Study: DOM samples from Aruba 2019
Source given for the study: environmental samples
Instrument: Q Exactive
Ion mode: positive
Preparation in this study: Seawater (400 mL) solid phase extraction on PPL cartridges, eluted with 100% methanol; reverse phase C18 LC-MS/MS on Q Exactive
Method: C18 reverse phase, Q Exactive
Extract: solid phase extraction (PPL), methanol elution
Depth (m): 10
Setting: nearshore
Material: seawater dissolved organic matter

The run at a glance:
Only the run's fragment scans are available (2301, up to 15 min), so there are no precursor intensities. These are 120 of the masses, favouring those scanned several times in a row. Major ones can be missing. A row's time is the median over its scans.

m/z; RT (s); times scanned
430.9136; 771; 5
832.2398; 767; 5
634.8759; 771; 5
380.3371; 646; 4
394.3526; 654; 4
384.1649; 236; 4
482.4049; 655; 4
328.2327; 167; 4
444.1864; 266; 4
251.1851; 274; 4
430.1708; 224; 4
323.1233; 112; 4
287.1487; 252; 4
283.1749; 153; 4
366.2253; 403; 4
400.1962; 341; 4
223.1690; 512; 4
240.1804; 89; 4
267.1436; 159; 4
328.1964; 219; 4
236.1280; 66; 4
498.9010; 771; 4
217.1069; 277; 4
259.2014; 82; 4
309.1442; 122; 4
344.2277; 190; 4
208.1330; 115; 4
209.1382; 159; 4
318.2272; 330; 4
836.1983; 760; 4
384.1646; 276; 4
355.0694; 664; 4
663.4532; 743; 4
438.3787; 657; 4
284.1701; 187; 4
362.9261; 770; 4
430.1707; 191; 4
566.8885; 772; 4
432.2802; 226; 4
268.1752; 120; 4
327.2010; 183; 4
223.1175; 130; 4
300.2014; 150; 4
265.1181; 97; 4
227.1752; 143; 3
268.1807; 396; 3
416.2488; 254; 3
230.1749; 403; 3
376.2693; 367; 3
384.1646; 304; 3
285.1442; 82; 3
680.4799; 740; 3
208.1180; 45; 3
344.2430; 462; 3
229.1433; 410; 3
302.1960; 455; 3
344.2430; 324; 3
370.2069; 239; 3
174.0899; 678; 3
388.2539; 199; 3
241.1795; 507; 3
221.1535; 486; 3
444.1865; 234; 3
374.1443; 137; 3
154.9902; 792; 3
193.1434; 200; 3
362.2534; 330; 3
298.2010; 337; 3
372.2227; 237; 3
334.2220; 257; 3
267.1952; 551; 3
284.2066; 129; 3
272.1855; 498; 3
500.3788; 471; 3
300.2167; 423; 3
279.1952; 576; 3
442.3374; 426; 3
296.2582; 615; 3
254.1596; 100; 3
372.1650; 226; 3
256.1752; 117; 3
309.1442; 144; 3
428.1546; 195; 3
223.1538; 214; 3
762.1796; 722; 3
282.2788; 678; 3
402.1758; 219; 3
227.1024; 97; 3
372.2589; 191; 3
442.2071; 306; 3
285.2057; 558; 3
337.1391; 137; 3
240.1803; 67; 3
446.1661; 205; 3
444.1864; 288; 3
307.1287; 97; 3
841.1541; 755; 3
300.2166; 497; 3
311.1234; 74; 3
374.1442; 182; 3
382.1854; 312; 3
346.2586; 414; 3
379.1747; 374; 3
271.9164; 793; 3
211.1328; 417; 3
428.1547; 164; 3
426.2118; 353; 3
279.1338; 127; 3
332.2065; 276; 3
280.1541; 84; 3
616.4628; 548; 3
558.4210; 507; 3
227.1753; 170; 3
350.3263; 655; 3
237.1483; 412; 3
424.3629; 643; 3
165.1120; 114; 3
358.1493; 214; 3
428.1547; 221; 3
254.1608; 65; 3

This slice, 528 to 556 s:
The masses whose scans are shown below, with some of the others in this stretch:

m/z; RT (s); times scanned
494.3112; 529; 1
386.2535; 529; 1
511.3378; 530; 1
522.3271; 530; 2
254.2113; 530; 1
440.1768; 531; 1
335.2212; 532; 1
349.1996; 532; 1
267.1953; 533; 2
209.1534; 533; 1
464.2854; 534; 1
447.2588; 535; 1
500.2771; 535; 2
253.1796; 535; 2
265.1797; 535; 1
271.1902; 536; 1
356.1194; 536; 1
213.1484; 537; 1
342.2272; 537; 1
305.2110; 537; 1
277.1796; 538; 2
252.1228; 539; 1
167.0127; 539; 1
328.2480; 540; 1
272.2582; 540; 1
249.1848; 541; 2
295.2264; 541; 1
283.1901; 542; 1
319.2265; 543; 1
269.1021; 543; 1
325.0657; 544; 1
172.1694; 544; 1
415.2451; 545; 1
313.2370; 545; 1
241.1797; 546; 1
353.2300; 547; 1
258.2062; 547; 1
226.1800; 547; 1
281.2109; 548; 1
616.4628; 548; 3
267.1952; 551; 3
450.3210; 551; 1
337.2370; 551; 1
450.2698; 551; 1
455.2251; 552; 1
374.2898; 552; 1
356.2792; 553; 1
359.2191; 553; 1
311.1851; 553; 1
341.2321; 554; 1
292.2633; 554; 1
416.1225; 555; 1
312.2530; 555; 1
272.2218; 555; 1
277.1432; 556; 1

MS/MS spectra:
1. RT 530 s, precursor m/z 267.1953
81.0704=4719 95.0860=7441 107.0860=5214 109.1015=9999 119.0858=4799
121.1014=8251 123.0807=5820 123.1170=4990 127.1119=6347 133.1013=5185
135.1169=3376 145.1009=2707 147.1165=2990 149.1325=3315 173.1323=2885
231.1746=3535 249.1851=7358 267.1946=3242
Ion formula C16H27O3+; adduct and structure open. Confidence 0.97.
Peak assignments:
- 81.0704 C6H9+
- 95.0860 C7H11+
- 107.0860 C8H11+
- 109.1015 C8H13+
- 119.0858 C9H11+
- 121.1014 C9H13+
- 123.0807 C8H11O+
- 123.1170 C9H15+
- 127.1119 C8H15O+
- 133.1013 C10H13+
- 135.1169 C10H15+
- 145.1009 C11H13+
- 147.1165 C11H15+
- 149.1325 C11H17+
- 173.1323 C13H17+
- 231.1746 C16H23O+ (2 H2O lost)
- 249.1851 C16H25O2+ (H2O lost)
- 267.1946 C16H27O3+ precursor

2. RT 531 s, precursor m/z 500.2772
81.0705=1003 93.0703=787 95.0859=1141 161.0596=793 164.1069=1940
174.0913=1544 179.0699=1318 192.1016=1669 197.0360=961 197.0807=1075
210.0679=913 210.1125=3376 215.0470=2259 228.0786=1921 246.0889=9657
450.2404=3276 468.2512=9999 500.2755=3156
Precursor loses CH4O to 468.2512. Formula candidates: C25H43NO7P+ 0.90; C30H39NNaO4+ 0.08. Top candidate: [M+H]+ of C25H42NO7P. If C25H43NO7P+: fragment formulas: 468.2512 C24H39NO6P+, 450.2404 C24H37NO5P+, 246.0889 C10H17NO4P+, 228.0786 C10H15NO3P+, 215.0470 C9H12O4P+, 210.1125 C11H16NO3+, 197.0807 C10H13O4+, 197.0360 C9H10O3P+, 192.1016 C11H14NO2+, 179.0699 C10H11O3+, 174.0913 C11H12NO+, 164.1069 C10H14NO+, 161.0596 C10H9O2+, 95.0859 C7H11+, 93.0703 C7H9+, 81.0705 C6H9+. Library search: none.

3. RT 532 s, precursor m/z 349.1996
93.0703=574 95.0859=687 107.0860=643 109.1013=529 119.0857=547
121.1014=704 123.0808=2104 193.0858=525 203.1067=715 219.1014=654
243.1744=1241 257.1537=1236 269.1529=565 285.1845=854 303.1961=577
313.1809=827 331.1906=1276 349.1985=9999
Precursor loses H2O to 331.1906, CH2O2 + H2O to 285.1845. Small ions: 123.0808 C8H11O+, 121.1014 C9H13+, 119.0857 C9H11+, 109.1013 C8H13+, 107.0860 C8H11+, 95.0859 C7H11+, 93.0703 C7H9+. Formula: undetermined. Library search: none. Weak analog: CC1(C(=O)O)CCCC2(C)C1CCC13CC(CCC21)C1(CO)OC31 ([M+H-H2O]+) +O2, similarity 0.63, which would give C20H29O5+.

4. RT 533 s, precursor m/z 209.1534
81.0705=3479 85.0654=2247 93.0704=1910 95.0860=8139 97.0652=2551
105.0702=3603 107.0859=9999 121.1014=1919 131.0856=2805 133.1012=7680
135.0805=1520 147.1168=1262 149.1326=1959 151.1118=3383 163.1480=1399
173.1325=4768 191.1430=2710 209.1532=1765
Ion formula C13H21O2+; adduct and structure open. Confidence 1.00.
Peak assignments:
- 81.0705 C6H9+
- 85.0654 C5H9O+
- 93.0704 C7H9+
- 95.0860 C7H11+
- 97.0652 C6H9O+
- 105.0702 C8H9+
- 107.0859 C8H11+
- 121.1014 C9H13+ (C4H8O2 lost)
- 131.0856 C10H11+
- 133.1012 C10H13+ (C3H8O2 lost)
- 135.0805 C9H11O+ (C4H10O lost)
- 147.1168 C11H15+ (C2H6O2 lost)
- 149.1326 C11H17+ (C2H4O2 lost)
- 151.1118 C10H15O+ (C3H6O lost)
- 163.1480 C12H19+ (CH2O2 lost)
- 173.1325 C13H17+ (2 H2O lost)
- 191.1430 C13H19O+ (H2O lost)
- 209.1532 C13H21O2+ precursor

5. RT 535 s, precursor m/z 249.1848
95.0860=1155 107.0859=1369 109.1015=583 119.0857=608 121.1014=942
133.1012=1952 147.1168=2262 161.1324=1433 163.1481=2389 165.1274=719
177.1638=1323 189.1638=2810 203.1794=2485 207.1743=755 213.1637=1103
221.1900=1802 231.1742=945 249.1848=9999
Ion formula C16H25O2+; adduct and structure open. Confidence 1.00.
Peak assignments:
- 95.0860 C7H11+
- 107.0859 C8H11+
- 109.1015 C8H13+
- 119.0857 C9H11+
- 121.1014 C9H13+
- 133.1012 C10H13+
- 147.1168 C11H15+
- 161.1324 C12H17+ (C4H8O2 lost)
- 163.1481 C12H19+ (C4H6O2 lost)
- 165.1274 C11H17O+ (C5H8O lost)
- 177.1638 C13H21+ (C3H4O2 lost)
- 189.1638 C14H21+ (C2H4O2 lost)
- 203.1794 C15H23+ (CH2O2 lost)
- 207.1743 C14H23O+ (C2H2O lost)
- 213.1637 C16H21+ (2 H2O lost)
- 221.1900 C15H25O+ (CO lost)
- 231.1742 C16H23O+ (H2O lost)
- 249.1848 C16H25O2+ precursor

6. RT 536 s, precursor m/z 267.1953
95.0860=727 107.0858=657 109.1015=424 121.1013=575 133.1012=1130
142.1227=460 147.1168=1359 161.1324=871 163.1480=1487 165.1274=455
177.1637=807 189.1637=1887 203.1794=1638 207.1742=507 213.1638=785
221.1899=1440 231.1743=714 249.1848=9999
Level 3: related to the [M+H-H2O]+ ion of 12,15-dihydroxy-7-methyl-8-oxabicyclo[11.3.0]hexadeca-2,10-dien-9-one, CC1CCCC=CC2CC(O)CC2C(O)C=CC(=O)O1, with +H4 (+4.0313 Da). Ion formula C16H27O3+. The formula is firmer than the structure.
Peak assignments:
- 95.0860 C7H11+
- 107.0858 C8H11+
- 109.1015 C8H13+
- 121.1013 C9H13+
- 133.1012 C10H13+
- 147.1168 C11H15+
- 161.1324 C12H17+
- 163.1480 C12H19+
- 177.1637 C13H21+ (C3H6O3 lost)
- 189.1637 C14H21+ (C2H6O3 lost)
- 203.1794 C15H23+ (CH2O2 + H2O lost)
- 207.1742 C14H23O+ (C2H4O2 lost)
- 213.1638 C16H21+ (3 H2O lost)
- 221.1899 C15H25O+ (CH2O2 lost)
- 231.1743 C16H23O+ (2 H2O lost)
- 249.1848 C16H25O2+ (H2O lost)

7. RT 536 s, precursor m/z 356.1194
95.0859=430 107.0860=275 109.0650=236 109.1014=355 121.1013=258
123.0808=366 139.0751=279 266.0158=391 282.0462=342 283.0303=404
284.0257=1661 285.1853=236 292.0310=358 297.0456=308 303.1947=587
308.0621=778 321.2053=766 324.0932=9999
Precursor loses CH4O to 324.0932. Formula candidates: C13H26NO6S2+ 0.22. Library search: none.

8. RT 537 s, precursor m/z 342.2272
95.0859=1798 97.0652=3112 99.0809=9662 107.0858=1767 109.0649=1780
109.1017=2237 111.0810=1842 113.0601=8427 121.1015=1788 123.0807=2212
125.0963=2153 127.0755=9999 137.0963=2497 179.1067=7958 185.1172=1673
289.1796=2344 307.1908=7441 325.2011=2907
Ion formula C18H32NO5+; adduct and structure open. Confidence 1.00.
Peak assignments:
- 95.0859 C7H11+
- 97.0652 C6H9O+
- 99.0809 C6H11O+
- 107.0858 C8H11+
- 109.0649 C7H9O+
- 109.1017 C8H13+
- 111.0810 C7H11O+
- 113.0601 C6H9O2+
- 121.1015 C9H13+
- 123.0807 C8H11O+
- 125.0963 C8H13O+
- 127.0755 C7H11O2+
- 137.0963 C9H13O+
- 179.1067 C11H15O2+
- 185.1172 C10H17O3+
- 289.1796 C18H25O3+ (2 H2O + NH3 lost)
- 307.1908 C18H27O4+ (H2O + NH3 lost)
- 325.2011 C18H29O5+ (NH3 lost)

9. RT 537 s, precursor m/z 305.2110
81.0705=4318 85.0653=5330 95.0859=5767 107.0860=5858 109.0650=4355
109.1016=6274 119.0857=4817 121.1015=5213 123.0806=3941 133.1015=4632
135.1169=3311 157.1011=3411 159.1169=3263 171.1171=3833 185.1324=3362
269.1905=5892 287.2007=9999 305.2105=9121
Ion formula C19H29O3+; adduct and structure open. Confidence 1.00.
Peak assignments:
- 81.0705 C6H9+
- 85.0653 C5H9O+
- 95.0859 C7H11+
- 107.0860 C8H11+
- 109.0650 C7H9O+
- 109.1016 C8H13+
- 119.0857 C9H11+
- 121.1015 C9H13+
- 123.0806 C8H11O+
- 133.1015 C10H13+
- 135.1169 C10H15+
- 157.1011 C12H13+
- 159.1169 C12H15+
- 171.1171 C13H15+
- 185.1324 C14H17+
- 269.1905 C19H25O+ (2 H2O lost)
- 287.2007 C19H27O2+ (H2O lost)
- 305.2105 C19H29O3+ precursor

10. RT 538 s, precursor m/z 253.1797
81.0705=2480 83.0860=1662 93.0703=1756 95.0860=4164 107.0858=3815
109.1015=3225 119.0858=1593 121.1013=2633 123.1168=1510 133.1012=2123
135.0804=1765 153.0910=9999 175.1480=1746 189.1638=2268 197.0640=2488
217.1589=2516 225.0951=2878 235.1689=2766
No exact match. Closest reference: 5-hydroxyculmorin, CC1(C)C(O)CCC2(C)C3C(O)CC2(C)C(O)C31 ([M+H-H2O]+ 237.1849), shifted by +15.9949 (+O). Ion formula C15H25O3+. The formula is firmer than the structure.
Peak assignments:
- 81.0705 C6H9+
- 83.0860 C6H11+
- 93.0703 C7H9+
- 95.0860 C7H11+
- 107.0858 C8H11+
- 109.1015 C8H13+
- 119.0858 C9H11+
- 121.1013 C9H13+
- 123.1168 C9H15+
- 133.1012 C10H13+
- 135.0804 C9H11O+
- 153.0910 C9H13O2+
- 175.1480 C13H19+ (C2H6O3 lost)
- 217.1589 C15H21O+ (2 H2O lost)
- 235.1689 C15H23O2+ (H2O lost)

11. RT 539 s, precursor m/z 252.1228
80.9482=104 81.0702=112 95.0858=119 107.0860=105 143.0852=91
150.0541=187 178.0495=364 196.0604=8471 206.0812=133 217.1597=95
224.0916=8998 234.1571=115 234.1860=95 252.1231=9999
Ion formula C13H18NO4+; adduct and structure open. Confidence 1.00.
Peak assignments:
- 178.0495 C9H8NO3+ (C4H10O lost)
- 196.0604 C9H10NO4+ (C4H8 lost)
- 224.0916 C11H14NO4+ (C2H4 lost)
- 252.1231 C13H18NO4+ precursor

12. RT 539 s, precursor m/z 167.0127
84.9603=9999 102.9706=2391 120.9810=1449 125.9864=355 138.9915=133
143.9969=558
Likely inorganic or metal-containing ion. Confidence 0.80.

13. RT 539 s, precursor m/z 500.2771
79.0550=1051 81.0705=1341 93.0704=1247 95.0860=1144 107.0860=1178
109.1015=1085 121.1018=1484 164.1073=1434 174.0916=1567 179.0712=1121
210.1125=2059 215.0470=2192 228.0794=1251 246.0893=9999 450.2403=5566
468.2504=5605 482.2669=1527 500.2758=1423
C25H43NO7P+ fits the precursor's mass; [M+H]+ of C25H42NO7P. Structure not assigned.
Peak assignments:
- 79.0550 C6H7+
- 81.0705 C6H9+
- 93.0704 C7H9+
- 95.0860 C7H11+
- 107.0860 C8H11+
- 109.1015 C8H13+
- 121.1018 C9H13+
- 164.1073 C10H14NO+
- 174.0916 C11H12NO+
- 179.0712 C10H11O3+
- 210.1125 C11H16NO3+
- 215.0470 C9H12O4P+
- 228.0794 C10H15NO3P+
- 246.0893 C10H17NO4P+
- 450.2403 C24H37NO5P+
- 468.2504 C24H39NO6P+ (CH4O lost)
- 482.2669 C25H41NO6P+ (H2O lost)
- 500.2758 C25H43NO7P+ precursor

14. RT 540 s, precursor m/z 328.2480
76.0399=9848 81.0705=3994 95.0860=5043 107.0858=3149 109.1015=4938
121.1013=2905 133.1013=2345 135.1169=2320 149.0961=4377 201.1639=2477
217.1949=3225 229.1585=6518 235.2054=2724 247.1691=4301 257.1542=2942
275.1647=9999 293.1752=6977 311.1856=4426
Tentative composition C18H34NO4+. Confidence 0.59.
Peak assignments:
- 81.0705 C6H9+
- 95.0860 C7H11+
- 107.0858 C8H11+
- 109.1015 C8H13+
- 121.1013 C9H13+
- 133.1013 C10H13+
- 135.1169 C10H15+
- 149.0961 C10H13O+
- 201.1639 C15H21+
- 217.1949 C16H25+
- 229.1585 C16H21O+
- 235.2054 C16H27O+ (C2H7NO3 lost)
- 247.1691 C16H23O2+

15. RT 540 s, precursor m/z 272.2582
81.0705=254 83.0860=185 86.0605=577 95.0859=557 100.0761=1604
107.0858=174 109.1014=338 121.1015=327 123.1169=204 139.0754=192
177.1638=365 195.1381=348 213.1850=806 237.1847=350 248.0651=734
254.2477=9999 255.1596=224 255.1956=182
Ion C16H34NO2+, likely [M+H]+ of C16H33NO2; structure open. Confidence 0.88.
Peak assignments:
- 86.0605 C4H8NO+
- 95.0859 C7H11+
- 100.0761 C5H10NO+
- 213.1850 C13H25O2+ (C3H9N lost)
- 254.2477 C16H32NO+ (H2O lost)

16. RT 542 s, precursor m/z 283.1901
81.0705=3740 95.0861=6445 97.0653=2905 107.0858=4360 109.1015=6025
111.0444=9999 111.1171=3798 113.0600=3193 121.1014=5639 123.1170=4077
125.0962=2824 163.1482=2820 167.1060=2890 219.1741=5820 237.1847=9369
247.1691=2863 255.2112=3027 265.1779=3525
Ion C16H27O4+, likely [M+H]+ of C16H26O4; structure open. Confidence 0.82.
Peak assignments:
- 81.0705 C6H9+
- 95.0861 C7H11+
- 97.0653 C6H9O+
- 107.0858 C8H11+
- 109.1015 C8H13+
- 111.0444 C6H7O2+
- 111.1171 C8H15+
- 113.0600 C6H9O2+
- 121.1014 C9H13+
- 123.1170 C9H15+
- 125.0962 C8H13O+
- 163.1482 C12H19+
- 167.1060 C10H15O2+
- 219.1741 C15H23O+ (CH2O2 + H2O lost)
- 237.1847 C15H25O2+ (CH2O2 lost)
- 247.1691 C16H23O2+ (2 H2O lost)

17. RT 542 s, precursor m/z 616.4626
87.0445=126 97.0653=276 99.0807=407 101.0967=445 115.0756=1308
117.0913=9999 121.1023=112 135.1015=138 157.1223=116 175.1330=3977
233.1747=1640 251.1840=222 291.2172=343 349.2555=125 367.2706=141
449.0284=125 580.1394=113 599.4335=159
PPG (10), CC(O)COC(C)COC(C)COC(C)COC(C)COC(C)COC(C)COC(C)COC(C)COC(C)CO or a close isomer (C30H62O11, [M+NH4]+). Confidence 0.95.
Structure candidates for C30H62O11 [M+NH4]+, most likely first:
- 0.48 PPG (10), CC(O)COC(C)COC(C)COC(C)COC(C)COC(C)COC(C)COC(C)COC(C)COC(C)CO
- 0.10 CC(O)COC(C)COC(C)COC(C)COC(C)COCC(C)OCC(C)OCC(C)OCC(C)OCC(C)O
- 0.42 none of these
Peak assignments:
- 99.0807 C6H11O+
- 101.0967 C6H13O+
- 115.0756 C6H11O2+
- 117.0913 C6H13O2+
- 175.1330 C9H19O3+
- 233.1747 C12H25O4+

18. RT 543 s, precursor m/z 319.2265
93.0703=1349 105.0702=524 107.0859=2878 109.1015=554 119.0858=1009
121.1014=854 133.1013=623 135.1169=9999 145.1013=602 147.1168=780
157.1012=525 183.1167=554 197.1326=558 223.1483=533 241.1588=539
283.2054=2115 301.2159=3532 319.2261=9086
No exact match. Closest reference: 3,8,12,16-tetramethyl-7,18-dioxatricyclo[13.3.0.06,8]octadeca-2,11,15-trien-17-one, CC1=CCCC2(C)OC2CCC(C)=CC2OC(=O)C(C)=C2CC1 ([M+H]+ 317.2111), shifted by +2.0157 (+H2). So [M+H]+ of C20H30O3. The link is tentative.
Peak assignments:
- 93.0703 C7H9+
- 105.0702 C8H9+
- 107.0859 C8H11+
- 109.1015 C8H13+
- 119.0858 C9H11+
- 121.1014 C9H13+
- 133.1013 C10H13+
- 135.1169 C10H15+
- 145.1013 C11H13+
- 147.1168 C11H15+
- 157.1012 C12H13+
- 223.1483 C17H19+
- 241.1588 C17H21O+
- 283.2054 C20H27O+ (2 H2O lost)
- 301.2159 C20H29O2+ (H2O lost)
- 319.2261 C20H31O3+ precursor

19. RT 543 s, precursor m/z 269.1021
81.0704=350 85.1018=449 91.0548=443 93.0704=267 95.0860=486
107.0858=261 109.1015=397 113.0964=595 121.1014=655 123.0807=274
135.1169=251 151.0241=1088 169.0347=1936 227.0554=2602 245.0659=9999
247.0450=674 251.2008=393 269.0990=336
Precursor loses C3H6 to 227.0554. Small ions: 121.1014 C9H13+, 113.0964 C7H13O+. Formula: undetermined. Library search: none.

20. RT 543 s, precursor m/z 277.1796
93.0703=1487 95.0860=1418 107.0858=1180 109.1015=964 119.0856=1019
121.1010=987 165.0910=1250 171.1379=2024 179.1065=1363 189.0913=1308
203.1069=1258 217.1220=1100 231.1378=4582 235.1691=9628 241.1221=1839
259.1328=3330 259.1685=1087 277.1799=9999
Ion formula C17H25O3+; adduct and structure open. Confidence 1.00.
Peak assignments:
- 93.0703 C7H9+
- 95.0860 C7H11+
- 107.0858 C8H11+
- 109.1015 C8H13+
- 119.0856 C9H11+
- 121.1010 C9H13+
- 165.0910 C10H13O2+
- 171.1379 C10H19O2+
- 179.1065 C11H15O2+ (C6H10O lost)
- 189.0913 C12H13O2+ (C5H12O lost)
- 203.1069 C13H15O2+ (C4H10O lost)
- 217.1220 C14H17O2+ (C3H8O lost)
- 231.1378 C15H19O2+ (C2H6O lost)
- 235.1691 C15H23O2+ (C2H2O lost)
- 277.1799 C17H25O3+ precursor

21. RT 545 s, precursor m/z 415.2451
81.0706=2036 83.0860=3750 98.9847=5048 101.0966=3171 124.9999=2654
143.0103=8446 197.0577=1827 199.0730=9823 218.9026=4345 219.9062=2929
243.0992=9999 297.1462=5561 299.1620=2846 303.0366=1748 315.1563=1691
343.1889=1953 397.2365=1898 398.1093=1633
Tentatively bis(2-butoxyethyl) 2-(3-hydroxybutoxy)ethyl phosphate, CCCCOCCOP(=O)(OCCOCCCC)OCCOCCC(C)O (C18H39O8P, [M+H]+). Confidence 0.56.
Structure candidates for C18H39O8P [M+H]+, most likely first:
- 0.56 bis(2-butoxyethyl) 2-(3-hydroxybutoxy)ethyl phosphate, CCCCOCCOP(=O)(OCCOCCCC)OCCOCCC(C)O
- 0.10 bis(2-butoxyethyl) 2-(4-hydroxybutoxy)ethyl phosphate, CCCCOCCOP(=O)(OCCOCCCC)OCCOCCCCO
- 0.05 bis(2-butoxyethyl) 2-(1-hydroxybutoxy)ethyl phosphate, CCCCOCCOP(=O)(OCCOCCCC)OCCOC(O)CCC
- 0.04 bis(2-butoxyethyl) 2-(2-hydroxybutoxy)ethyl phosphate, CCCCOCCOP(=O)(OCCOCCCC)OCCOCC(O)CC (in silico)
- 0.25 none of these
Peak assignments:
- 81.0706 C6H9+
- 83.0860 C6H11+
- 98.9847 H4O4P+
- 101.0966 C6H13O+
- 124.9999 C2H6O4P+
- 143.0103 C2H8O5P+
- 197.0577 C6H14O5P+
- 199.0730 C6H16O5P+
- 243.0992 C8H20O6P+
- 297.1462 C12H26O6P+
- 299.1620 C12H28O6P+
- 315.1563 C12H28O7P+
- 343.1889 C14H32O7P+ (C4H8O lost)
- 397.2365 C18H38O7P+ (H2O lost)

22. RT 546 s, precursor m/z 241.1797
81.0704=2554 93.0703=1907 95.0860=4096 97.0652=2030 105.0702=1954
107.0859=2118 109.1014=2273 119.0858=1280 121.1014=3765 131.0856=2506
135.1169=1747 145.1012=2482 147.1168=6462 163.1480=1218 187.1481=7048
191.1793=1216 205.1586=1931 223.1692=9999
A weak lead: FA 14:2;O, C14H24O3, [M+H]+. Confidence 0.51.
Peak assignments:
- 81.0704 C6H9+
- 93.0703 C7H9+
- 95.0860 C7H11+
- 97.0652 C6H9O+
- 105.0702 C8H9+
- 107.0859 C8H11+
- 109.1014 C8H13+
- 119.0858 C9H11+
- 121.1014 C9H13+
- 131.0856 C10H11+
- 135.1169 C10H15+
- 145.1012 C11H13+
- 147.1168 C11H15+
- 163.1480 C12H19+ (C2H6O3 lost)
- 187.1481 C14H19+ (3 H2O lost)
- 205.1586 C14H21O+ (2 H2O lost)
- 223.1692 C14H23O2+ (H2O lost)

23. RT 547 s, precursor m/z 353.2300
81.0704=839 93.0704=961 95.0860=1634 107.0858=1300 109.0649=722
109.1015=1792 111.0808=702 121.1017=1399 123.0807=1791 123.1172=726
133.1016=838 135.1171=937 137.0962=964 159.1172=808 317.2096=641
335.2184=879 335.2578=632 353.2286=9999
Precursor loses 2 H2O to 317.2096. Small ions: 159.1172 C12H15+, 137.0962 C9H13O+, 135.1171 C10H15+, 133.1016 C10H13+, 123.1172 C9H15+, 123.0807 C8H11O+, 121.1017 C9H13+, 111.0808 C7H11O+, 109.1015 C8H13+, 109.0649 C7H9O+, 107.0858 C8H11+, 95.0860 C7H11+, 93.0704 C7H9+, 81.0704 C6H9+. Formula candidates: C18H34NaO5+ 0.26. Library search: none.

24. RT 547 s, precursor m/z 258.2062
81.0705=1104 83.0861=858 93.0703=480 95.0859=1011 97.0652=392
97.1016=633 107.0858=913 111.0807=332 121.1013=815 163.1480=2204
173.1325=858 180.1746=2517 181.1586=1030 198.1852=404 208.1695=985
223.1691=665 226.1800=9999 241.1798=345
Appears at about the same time as scan 22, and together they fit one molecule, C14H24O3, as [M+H]+ there and [M+NH4]+ here. The ion is then C14H28NO3+.
Peak assignments:
- 81.0705 C6H9+
- 83.0861 C6H11+
- 93.0703 C7H9+
- 95.0859 C7H11+
- 97.1016 C7H13+
- 107.0858 C8H11+
- 121.1013 C9H13+
- 163.1480 C12H19+
- 173.1325 C13H17+
- 180.1746 C12H22N+ (C2H6O3 lost)
- 181.1586 C12H21O+ (C2H7NO2 lost)
- 198.1852 C12H24NO+ (C2H4O2 lost)
- 208.1695 C13H22NO+
- 223.1691 C14H23O2+ (H2O + NH3 lost)
- 226.1800 C13H24NO2+ (CH4O lost)

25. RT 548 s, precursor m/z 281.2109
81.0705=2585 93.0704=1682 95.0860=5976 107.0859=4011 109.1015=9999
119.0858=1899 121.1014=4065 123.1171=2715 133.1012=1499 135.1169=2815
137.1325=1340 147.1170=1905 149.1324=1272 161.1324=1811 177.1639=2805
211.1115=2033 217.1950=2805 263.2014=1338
Ion formula C17H29O3+; adduct and structure open. Confidence 0.99.
Peak assignments:
- 81.0705 C6H9+
- 93.0704 C7H9+
- 95.0860 C7H11+
- 107.0859 C8H11+
- 109.1015 C8H13+
- 119.0858 C9H11+
- 121.1014 C9H13+
- 123.1171 C9H15+
- 133.1012 C10H13+
- 135.1169 C10H15+
- 137.1325 C10H17+
- 147.1170 C11H15+
- 149.1324 C11H17+
- 161.1324 C12H17+
- 177.1639 C13H21+
- 217.1950 C16H25+ (CH2O2 + H2O lost)
- 263.2014 C17H27O2+ (H2O lost)

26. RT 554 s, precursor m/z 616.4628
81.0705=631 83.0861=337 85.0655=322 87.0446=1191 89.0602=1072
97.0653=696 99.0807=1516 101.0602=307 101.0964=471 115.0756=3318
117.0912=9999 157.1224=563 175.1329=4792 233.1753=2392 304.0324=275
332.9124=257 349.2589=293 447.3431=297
PPG (10), CC(O)COC(C)COC(C)COC(C)COC(C)COC(C)COC(C)COC(C)COC(C)COC(C)CO or a close isomer (C30H62O11, [M+NH4]+). Confidence 0.93. Class: Organooxygen compounds.
Structure candidates for C30H62O11 [M+NH4]+, most likely first:
- 0.47 PPG (10), CC(O)COC(C)COC(C)COC(C)COC(C)COC(C)COC(C)COC(C)COC(C)COC(C)CO
- 0.10 CC(O)COC(C)COC(C)COC(C)COC(C)COCC(C)OCC(C)OCC(C)OCC(C)OCC(C)O
- 0.43 none of these
Peak assignments:
- 81.0705 C6H9+
- 87.0446 C4H7O2+
- 89.0602 C4H9O2+
- 97.0653 C6H9O+
- 99.0807 C6H11O+
- 101.0964 C6H13O+
- 115.0756 C6H11O2+
- 117.0912 C6H13O2+
- 157.1224 C9H17O2+
- 175.1329 C9H19O3+
- 233.1753 C12H25O4+

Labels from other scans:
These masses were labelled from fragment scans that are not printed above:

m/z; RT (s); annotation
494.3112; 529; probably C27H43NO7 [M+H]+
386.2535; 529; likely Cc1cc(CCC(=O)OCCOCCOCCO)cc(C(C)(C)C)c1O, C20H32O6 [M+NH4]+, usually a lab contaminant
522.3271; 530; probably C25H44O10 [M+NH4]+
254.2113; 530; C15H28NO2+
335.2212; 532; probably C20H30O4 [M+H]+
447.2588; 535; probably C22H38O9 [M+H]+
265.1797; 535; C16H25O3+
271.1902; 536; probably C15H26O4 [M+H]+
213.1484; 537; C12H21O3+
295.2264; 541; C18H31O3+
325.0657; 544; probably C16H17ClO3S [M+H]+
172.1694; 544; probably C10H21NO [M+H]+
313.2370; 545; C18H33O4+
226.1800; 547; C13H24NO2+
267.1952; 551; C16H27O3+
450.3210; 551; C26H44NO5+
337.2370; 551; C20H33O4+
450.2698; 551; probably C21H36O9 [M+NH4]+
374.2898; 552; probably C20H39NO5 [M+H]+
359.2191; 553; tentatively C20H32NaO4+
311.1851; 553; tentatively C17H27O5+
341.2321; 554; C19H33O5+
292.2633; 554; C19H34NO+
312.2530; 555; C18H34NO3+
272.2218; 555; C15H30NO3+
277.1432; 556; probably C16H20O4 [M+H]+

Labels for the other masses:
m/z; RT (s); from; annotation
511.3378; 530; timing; probably [M+NH4]+ of the molecule that gives 494.3112 (C27H43NO7)
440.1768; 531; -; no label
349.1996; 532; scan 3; no label
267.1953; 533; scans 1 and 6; C16H27O3+
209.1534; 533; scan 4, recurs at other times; C13H21O2+ (perhaps background, or a peak's tail)
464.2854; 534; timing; probably [M+NH4]+ of the molecule that gives 447.2588 (C22H38O9)
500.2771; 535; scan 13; probably C25H42NO7P [M+H]+
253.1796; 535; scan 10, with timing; probably [M+H-H2O]+ of the molecule that gives 271.1902 (C15H26O4)
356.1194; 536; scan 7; no label
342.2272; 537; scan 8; C18H32NO5+
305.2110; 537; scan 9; C19H29O3+
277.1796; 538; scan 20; C17H25O3+
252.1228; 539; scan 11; C13H18NO4+
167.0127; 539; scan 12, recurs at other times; probably an inorganic or metal-containing ion (perhaps background, or a peak's tail)
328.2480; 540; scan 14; tentatively C18H34NO4+
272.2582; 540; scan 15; probably C16H33NO2 [M+H]+
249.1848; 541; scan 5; C16H25O2+
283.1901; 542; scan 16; probably C16H26O4 [M+H]+
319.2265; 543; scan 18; probably C20H30O3 [M+H]+
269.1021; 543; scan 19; no label
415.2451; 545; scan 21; tentatively bis(2-butoxyethyl) 2-(3-hydroxybutoxy)ethyl phosphate, C18H39O8P [M+H]+, usually a lab contaminant
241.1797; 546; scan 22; tentatively FA 14:2;O, C14H24O3 [M+H]+
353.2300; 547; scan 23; no label
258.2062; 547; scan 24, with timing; probably [M+NH4]+ of the molecule that gives 241.1797 (tentatively FA 14:2;O)
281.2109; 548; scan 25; C17H29O3+
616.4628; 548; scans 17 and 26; PPG (10) or an isomer, C30H62O11 [M+NH4]+, usually a lab contaminant
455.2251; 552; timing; probably [M+Na]+ of the molecule that gives 450.2698 (C21H36O9)
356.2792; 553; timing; probably [M+H-H2O]+ of the molecule that gives 374.2898 (C20H39NO5)
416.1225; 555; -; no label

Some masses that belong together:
- At 529 s, 2 masses probably come from one molecule, C27H43NO7: 494.3112 [M+H]+ and 511.3378 [M+NH4]+.
- At 535 s, 2 masses probably come from one molecule, C22H38O9: 447.2588 [M+H]+ and 464.2854 [M+NH4]+.
- At 536 s, 2 masses probably come from one molecule, C15H26O4: 271.1902 [M+H]+ and 253.1796 [M+H-H2O]+.
- At 546 s, 2 masses probably come from one molecule, tentatively FA 14:2;O (C14H24O3): 241.1797 [M+H]+ and 258.2062 [M+NH4]+.
- At 551 s, 2 masses probably come from one molecule, C21H36O9: 450.2698 [M+NH4]+ and 455.2251 [M+Na]+.
- At 552 s, 2 masses probably come from one molecule, C20H39NO5: 374.2898 [M+H]+ and 356.2792 [M+H-H2O]+.